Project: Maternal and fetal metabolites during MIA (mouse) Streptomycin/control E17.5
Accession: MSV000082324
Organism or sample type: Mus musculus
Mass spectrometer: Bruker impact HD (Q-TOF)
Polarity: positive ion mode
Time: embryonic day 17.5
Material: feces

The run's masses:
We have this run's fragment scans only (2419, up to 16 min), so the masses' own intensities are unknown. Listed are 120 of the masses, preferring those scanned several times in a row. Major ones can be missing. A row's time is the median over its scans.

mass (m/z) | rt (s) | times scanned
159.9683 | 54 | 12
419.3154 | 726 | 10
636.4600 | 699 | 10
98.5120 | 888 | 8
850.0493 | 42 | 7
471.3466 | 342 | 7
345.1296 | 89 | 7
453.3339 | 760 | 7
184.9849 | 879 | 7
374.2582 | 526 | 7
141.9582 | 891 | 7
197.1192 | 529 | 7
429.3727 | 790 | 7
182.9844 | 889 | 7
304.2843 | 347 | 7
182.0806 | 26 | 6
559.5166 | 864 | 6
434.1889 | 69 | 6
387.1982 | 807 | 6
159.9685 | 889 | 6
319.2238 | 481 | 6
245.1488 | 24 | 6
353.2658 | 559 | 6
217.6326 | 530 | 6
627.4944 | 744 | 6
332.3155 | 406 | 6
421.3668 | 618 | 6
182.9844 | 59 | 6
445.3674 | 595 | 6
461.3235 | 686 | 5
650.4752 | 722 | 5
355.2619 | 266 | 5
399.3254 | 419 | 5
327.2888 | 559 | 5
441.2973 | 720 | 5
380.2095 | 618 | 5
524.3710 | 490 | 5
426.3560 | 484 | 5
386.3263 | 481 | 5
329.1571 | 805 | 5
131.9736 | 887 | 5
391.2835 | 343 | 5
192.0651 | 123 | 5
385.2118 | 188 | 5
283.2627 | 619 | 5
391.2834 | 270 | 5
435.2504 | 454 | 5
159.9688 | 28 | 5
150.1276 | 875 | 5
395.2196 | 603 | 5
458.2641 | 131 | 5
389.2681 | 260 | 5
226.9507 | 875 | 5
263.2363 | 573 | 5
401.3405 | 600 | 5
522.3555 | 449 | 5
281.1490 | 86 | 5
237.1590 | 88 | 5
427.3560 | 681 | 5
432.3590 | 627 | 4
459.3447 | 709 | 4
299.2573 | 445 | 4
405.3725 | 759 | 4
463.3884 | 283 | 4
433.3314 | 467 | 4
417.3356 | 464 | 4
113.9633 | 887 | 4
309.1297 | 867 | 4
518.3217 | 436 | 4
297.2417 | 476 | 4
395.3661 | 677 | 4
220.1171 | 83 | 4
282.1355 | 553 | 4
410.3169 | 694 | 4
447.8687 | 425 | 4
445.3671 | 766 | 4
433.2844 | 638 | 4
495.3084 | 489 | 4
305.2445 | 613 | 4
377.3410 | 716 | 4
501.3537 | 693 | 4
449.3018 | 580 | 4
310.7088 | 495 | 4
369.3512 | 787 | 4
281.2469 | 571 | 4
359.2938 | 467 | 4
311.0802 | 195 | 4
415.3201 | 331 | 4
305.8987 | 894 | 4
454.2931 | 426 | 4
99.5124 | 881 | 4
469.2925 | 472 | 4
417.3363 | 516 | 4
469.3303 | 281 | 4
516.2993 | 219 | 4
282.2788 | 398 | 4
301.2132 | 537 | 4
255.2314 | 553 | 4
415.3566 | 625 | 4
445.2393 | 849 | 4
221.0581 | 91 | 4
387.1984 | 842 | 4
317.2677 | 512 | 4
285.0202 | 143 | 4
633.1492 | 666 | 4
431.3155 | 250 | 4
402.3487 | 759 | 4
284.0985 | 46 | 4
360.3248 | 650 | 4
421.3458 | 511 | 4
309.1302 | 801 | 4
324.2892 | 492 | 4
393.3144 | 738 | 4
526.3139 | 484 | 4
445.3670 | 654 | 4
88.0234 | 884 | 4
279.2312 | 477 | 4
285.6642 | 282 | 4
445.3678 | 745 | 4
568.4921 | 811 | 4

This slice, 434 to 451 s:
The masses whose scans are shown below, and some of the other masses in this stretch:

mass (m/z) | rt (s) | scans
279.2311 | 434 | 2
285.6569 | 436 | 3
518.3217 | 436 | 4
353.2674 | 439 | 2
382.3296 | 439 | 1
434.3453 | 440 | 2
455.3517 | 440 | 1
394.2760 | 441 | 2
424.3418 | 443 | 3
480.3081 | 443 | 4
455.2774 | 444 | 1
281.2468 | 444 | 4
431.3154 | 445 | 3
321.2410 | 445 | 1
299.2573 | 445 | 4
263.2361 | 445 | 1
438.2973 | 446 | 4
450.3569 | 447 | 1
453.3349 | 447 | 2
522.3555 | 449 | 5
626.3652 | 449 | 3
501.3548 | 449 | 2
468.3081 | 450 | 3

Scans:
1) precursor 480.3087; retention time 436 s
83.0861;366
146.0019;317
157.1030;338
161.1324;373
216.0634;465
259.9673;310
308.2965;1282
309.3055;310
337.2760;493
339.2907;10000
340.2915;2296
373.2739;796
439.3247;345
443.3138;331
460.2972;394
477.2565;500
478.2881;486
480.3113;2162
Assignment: Fragments are those of a lysophosphatidylethanolamine. Mass fits LPE 18:1, C23H46NO7P, as [M+H]+.
Peak assignments:
216.0634 C5H15NO6P+
480.3113 C23H47NO7P+ precursor

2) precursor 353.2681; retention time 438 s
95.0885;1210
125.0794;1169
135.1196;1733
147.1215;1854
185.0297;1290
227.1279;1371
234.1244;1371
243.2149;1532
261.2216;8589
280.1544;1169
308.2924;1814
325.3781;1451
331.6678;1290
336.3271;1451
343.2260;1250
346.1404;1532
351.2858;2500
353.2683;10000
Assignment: Ion C21H37O4+, likely [M+H]+ of C21H36O4; structure open. Much of the strong signal is not assigned to this ion.

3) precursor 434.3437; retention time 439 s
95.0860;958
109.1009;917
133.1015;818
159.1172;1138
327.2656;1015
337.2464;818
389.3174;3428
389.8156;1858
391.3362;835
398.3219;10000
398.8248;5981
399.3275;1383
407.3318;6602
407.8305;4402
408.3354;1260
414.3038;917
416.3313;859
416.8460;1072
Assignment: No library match. No formula scored well. Mass differences fit HCN to 407.3318, 2 H2O to 398.3219. Small ions: 109.1009 C8H13+.

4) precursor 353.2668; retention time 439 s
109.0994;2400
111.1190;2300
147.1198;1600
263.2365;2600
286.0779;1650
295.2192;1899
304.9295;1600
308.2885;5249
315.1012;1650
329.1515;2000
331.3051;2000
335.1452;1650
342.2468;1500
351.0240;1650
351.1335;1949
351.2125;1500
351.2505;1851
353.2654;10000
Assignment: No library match. No formula scored well.

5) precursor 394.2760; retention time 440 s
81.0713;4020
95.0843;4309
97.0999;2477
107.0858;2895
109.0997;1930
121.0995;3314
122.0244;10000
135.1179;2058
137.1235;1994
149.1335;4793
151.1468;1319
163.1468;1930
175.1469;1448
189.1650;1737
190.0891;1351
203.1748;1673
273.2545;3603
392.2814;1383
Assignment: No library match. No formula scored well. Small ions: 107.0858 C8H11+.

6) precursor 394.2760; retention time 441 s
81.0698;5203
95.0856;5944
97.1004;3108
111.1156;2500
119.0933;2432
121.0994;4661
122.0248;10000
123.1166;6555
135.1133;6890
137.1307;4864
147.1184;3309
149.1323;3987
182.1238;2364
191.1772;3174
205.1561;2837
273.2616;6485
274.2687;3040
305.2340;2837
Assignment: Best ion formula, uncertain: C23H40NO2S+.

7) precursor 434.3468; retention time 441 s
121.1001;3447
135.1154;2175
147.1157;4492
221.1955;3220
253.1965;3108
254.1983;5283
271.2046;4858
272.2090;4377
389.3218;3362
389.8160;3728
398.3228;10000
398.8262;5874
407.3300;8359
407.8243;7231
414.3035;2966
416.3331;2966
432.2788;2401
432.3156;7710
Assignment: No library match. No formula scored well.

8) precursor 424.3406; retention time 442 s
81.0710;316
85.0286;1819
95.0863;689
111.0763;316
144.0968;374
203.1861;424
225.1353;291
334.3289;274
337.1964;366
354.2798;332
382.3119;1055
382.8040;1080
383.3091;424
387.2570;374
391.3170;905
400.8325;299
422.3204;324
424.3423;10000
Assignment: Composition C25H46NO4+; not identified further. This scan alone may not settle the call.

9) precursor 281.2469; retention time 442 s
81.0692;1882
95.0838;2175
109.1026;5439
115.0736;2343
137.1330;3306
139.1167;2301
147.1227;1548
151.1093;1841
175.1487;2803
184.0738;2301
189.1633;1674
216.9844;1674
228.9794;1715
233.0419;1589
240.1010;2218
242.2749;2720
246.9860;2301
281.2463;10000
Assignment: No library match. No formula scored well. Small ions: 81.0692 C6H9+.

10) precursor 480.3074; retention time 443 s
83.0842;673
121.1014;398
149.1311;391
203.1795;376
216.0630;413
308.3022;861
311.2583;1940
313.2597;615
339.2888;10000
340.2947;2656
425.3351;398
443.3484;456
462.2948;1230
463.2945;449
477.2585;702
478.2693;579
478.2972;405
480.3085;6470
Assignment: [M+H]+ of LPE 18:1, C23H46NO7P (rule-based lipid annotation).
Peak assignments:
216.0630 C5H15NO6P+
311.2583 C19H35O3+
339.2888 C21H39O3+
462.2948 C23H45NO6P+ (loss of H2O)
480.3085 C23H47NO7P+ precursor

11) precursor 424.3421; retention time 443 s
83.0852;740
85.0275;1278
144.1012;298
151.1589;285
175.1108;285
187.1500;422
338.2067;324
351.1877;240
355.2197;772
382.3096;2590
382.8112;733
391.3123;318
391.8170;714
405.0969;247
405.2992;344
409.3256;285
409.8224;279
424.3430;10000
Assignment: Composition C25H46NO4+; not identified further. This scan alone may not settle the call.

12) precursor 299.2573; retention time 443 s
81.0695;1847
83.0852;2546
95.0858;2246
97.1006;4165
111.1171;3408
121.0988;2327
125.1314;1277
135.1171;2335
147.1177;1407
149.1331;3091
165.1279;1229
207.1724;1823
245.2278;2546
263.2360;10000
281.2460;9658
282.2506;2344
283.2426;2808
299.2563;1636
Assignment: Composition C18H35O3+; not identified further.
Peak assignments:
81.0695 C6H9+
83.0852 C6H11+
95.0858 C7H11+
97.1006 C7H13+
111.1171 C8H15+
125.1314 C9H17+
135.1171 C10H15+
263.2360 C18H31O+ (loss of 2 H2O)
281.2460 C18H33O2+ (loss of H2O)
299.2563 C18H35O3+ precursor

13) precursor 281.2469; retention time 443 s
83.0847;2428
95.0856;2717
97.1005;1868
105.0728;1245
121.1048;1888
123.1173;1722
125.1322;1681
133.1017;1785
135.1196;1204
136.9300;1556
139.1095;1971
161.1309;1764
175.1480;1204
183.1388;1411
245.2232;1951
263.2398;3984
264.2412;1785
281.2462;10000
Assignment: Composition C18H33O2+; not identified further.

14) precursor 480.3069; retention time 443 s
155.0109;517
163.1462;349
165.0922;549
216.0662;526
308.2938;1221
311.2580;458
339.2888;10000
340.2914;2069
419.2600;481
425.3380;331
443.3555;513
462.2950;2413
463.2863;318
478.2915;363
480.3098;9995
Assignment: Fragments are those of a lysophosphatidylethanolamine. Mass fits LPE 18:1, C23H46NO7P, as [M+H]+. The chain is known only by its carbons and double bonds.
Peak assignments:
155.0109 C3H8O5P+
308.2938 C20H38NO+
311.2580 C19H35O3+
339.2888 C21H39O3+
462.2950 C23H45NO6P+ (loss of H2O)
480.3098 C23H47NO7P+ precursor

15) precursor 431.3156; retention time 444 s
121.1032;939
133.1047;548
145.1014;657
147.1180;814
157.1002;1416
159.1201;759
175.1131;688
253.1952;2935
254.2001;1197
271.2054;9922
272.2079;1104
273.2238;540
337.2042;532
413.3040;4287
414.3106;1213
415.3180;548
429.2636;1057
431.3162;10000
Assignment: Best ion formula, uncertain: C27H43O4+. This scan alone may not settle the call.
Peak assignments:
145.1014 C11H13+
157.1002 C12H13+
253.1952 C19H25+
271.2054 C19H27O+
413.3040 C27H41O3+ (loss of H2O)
414.3106 C27H42O3+•
431.3162 C27H43O4+ precursor

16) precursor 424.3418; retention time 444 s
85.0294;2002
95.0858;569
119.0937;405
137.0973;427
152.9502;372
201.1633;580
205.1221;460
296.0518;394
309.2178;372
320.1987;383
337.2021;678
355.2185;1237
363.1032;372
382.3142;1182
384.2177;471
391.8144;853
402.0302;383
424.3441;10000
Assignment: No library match. No formula scored well. Small ions: 95.0858 C7H11+.

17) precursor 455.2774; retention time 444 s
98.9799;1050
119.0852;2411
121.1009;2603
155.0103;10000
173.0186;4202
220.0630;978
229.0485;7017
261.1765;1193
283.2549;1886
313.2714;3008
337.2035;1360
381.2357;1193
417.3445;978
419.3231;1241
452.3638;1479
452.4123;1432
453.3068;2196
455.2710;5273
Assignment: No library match. No formula scored well. Small ions: 121.1009 C9H13+, 119.0852 C9H11+.

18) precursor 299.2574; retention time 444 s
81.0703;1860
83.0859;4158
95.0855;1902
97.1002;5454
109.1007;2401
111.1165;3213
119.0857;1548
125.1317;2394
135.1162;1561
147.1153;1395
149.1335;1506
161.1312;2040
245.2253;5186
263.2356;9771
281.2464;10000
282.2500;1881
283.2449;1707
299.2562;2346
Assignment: Composition C18H35O3+; not identified further.
Peak assignments:
81.0703 C6H9+
83.0859 C6H11+
95.0855 C7H11+
97.1002 C7H13+
109.1007 C8H13+
111.1165 C8H15+
119.0857 C9H11+
125.1317 C9H17+
135.1162 C10H15+
161.1312 C12H17+
245.2253 C18H29+ (loss of 3 H2O)
263.2356 C18H31O+ (loss of 2 H2O)
281.2464 C18H33O2+ (loss of H2O)
299.2562 C18H35O3+ precursor

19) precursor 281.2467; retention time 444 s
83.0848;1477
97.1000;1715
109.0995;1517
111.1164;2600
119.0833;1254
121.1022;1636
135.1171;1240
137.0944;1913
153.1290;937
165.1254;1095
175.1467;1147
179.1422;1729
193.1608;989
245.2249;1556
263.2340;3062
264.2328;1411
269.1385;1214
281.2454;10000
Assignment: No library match. No formula scored well. Mass differences fit 2 H2O to 245.2249. Small ions: 135.1171 C10H15+, 111.1164 C8H15+, 83.0848 C6H11+.

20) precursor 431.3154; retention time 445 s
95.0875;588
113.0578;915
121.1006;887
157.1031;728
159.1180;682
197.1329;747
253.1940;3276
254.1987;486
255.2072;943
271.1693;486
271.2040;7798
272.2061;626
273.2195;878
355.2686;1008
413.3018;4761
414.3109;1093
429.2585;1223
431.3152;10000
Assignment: Best ion formula, uncertain: C27H43O4+. This scan alone may not settle the call.
Peak assignments:
121.1006 C9H13+
197.1329 C15H17+
253.1940 C19H25+
271.1693 C18H23O2+
271.2040 C19H27O+
273.2195 C19H29O+
414.3109 C27H42O3+•

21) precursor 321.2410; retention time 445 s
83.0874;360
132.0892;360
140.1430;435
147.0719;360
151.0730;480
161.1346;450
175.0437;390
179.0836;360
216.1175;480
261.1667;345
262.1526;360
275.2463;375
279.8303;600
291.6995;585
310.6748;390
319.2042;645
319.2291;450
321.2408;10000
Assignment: Composition C18H34NaO3+; not identified further. This ion alone may not settle the call.

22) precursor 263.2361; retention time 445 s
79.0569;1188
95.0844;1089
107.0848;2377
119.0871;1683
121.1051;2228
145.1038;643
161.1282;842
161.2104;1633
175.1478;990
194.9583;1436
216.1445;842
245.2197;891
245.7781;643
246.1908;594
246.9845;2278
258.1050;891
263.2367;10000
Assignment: Best ion formula, uncertain: C18H31O+.

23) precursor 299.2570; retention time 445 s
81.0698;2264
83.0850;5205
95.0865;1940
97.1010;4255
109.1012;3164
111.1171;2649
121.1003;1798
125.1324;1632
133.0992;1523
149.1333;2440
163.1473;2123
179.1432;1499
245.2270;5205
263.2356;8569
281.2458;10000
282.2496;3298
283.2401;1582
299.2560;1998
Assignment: Composition C18H35O3+; not identified further.
Peak assignments:
81.0698 C6H9+
83.0850 C6H11+
97.1010 C7H13+
109.1012 C8H13+
111.1171 C8H15+
121.1003 C9H13+
125.1324 C9H17+
163.1473 C12H19+
263.2356 C18H31O+ (loss of 2 H2O)
281.2458 C18H33O2+ (loss of H2O)
299.2560 C18H35O3+ precursor

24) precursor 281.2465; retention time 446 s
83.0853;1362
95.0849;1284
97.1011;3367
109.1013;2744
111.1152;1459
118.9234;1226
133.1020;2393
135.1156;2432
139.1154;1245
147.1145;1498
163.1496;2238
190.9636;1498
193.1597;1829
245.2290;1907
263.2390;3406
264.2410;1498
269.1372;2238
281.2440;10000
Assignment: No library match. No formula scored well. Small ions: 109.1013 C8H13+, 97.1011 C7H13+, 95.0849 C7H11+, 83.0853 C6H11+.

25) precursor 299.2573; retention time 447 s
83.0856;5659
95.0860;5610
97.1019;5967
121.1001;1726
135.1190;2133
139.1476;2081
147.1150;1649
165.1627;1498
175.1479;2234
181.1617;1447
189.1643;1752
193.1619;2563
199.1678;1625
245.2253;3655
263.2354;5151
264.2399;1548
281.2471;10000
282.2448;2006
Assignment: Composition C18H35O3+; not identified further. Class: Fatty Acyls.
Structure candidates for C18H34O3 [M+H]+, most likely first:
FA 18:1+1O, CCCCCCCCC1OC1CCCCCCCC(=O)O, p=26%
12-Oxooctadecanoic acid, CCCCCCC(=O)CCCCCCCCCCC(=O)O, p=4%
not listed, p=70%
Peak assignments:
83.0856 C6H11+
95.0860 C7H11+
97.1019 C7H13+
121.1001 C9H13+
139.1476 C10H19+
165.1627 C12H21+
199.1678 C12H23O2+
245.2253 C18H29+ (loss of 3 H2O)
263.2354 C18H31O+ (loss of 2 H2O)
281.2471 C18H33O2+ (loss of H2O)

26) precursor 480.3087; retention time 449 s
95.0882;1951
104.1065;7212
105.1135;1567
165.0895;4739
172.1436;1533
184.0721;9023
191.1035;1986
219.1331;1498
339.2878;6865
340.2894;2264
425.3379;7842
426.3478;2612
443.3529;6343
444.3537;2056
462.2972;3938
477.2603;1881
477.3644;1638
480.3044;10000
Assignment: Best ion formula, uncertain: C23H47NO7P+.

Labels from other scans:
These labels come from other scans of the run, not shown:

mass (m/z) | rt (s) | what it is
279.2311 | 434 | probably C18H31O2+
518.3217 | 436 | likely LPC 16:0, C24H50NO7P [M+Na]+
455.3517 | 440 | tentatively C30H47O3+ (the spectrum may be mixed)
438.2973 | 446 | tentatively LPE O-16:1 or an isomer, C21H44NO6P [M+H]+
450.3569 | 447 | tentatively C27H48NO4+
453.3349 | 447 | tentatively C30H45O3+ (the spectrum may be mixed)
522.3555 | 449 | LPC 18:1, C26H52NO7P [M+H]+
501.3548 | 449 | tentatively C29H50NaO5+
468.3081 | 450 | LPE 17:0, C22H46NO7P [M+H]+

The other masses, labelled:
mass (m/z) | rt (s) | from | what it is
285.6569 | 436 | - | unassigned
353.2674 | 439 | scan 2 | probably C21H36O4 [M+H]+ (the spectrum may be mixed)
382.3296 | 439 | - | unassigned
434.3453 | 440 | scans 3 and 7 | unassigned
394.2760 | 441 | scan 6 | tentatively C23H40NO2S+
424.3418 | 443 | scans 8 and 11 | probably C25H46NO4+
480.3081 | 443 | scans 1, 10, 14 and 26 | LPE 18:1, C23H46NO7P [M+H]+
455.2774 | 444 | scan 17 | unassigned
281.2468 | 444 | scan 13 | probably C18H33O2+
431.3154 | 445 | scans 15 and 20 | tentatively C27H43O4+
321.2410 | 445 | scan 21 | probably C18H34NaO3+
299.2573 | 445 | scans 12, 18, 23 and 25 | C18H35O3+
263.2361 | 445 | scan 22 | tentatively C18H31O+
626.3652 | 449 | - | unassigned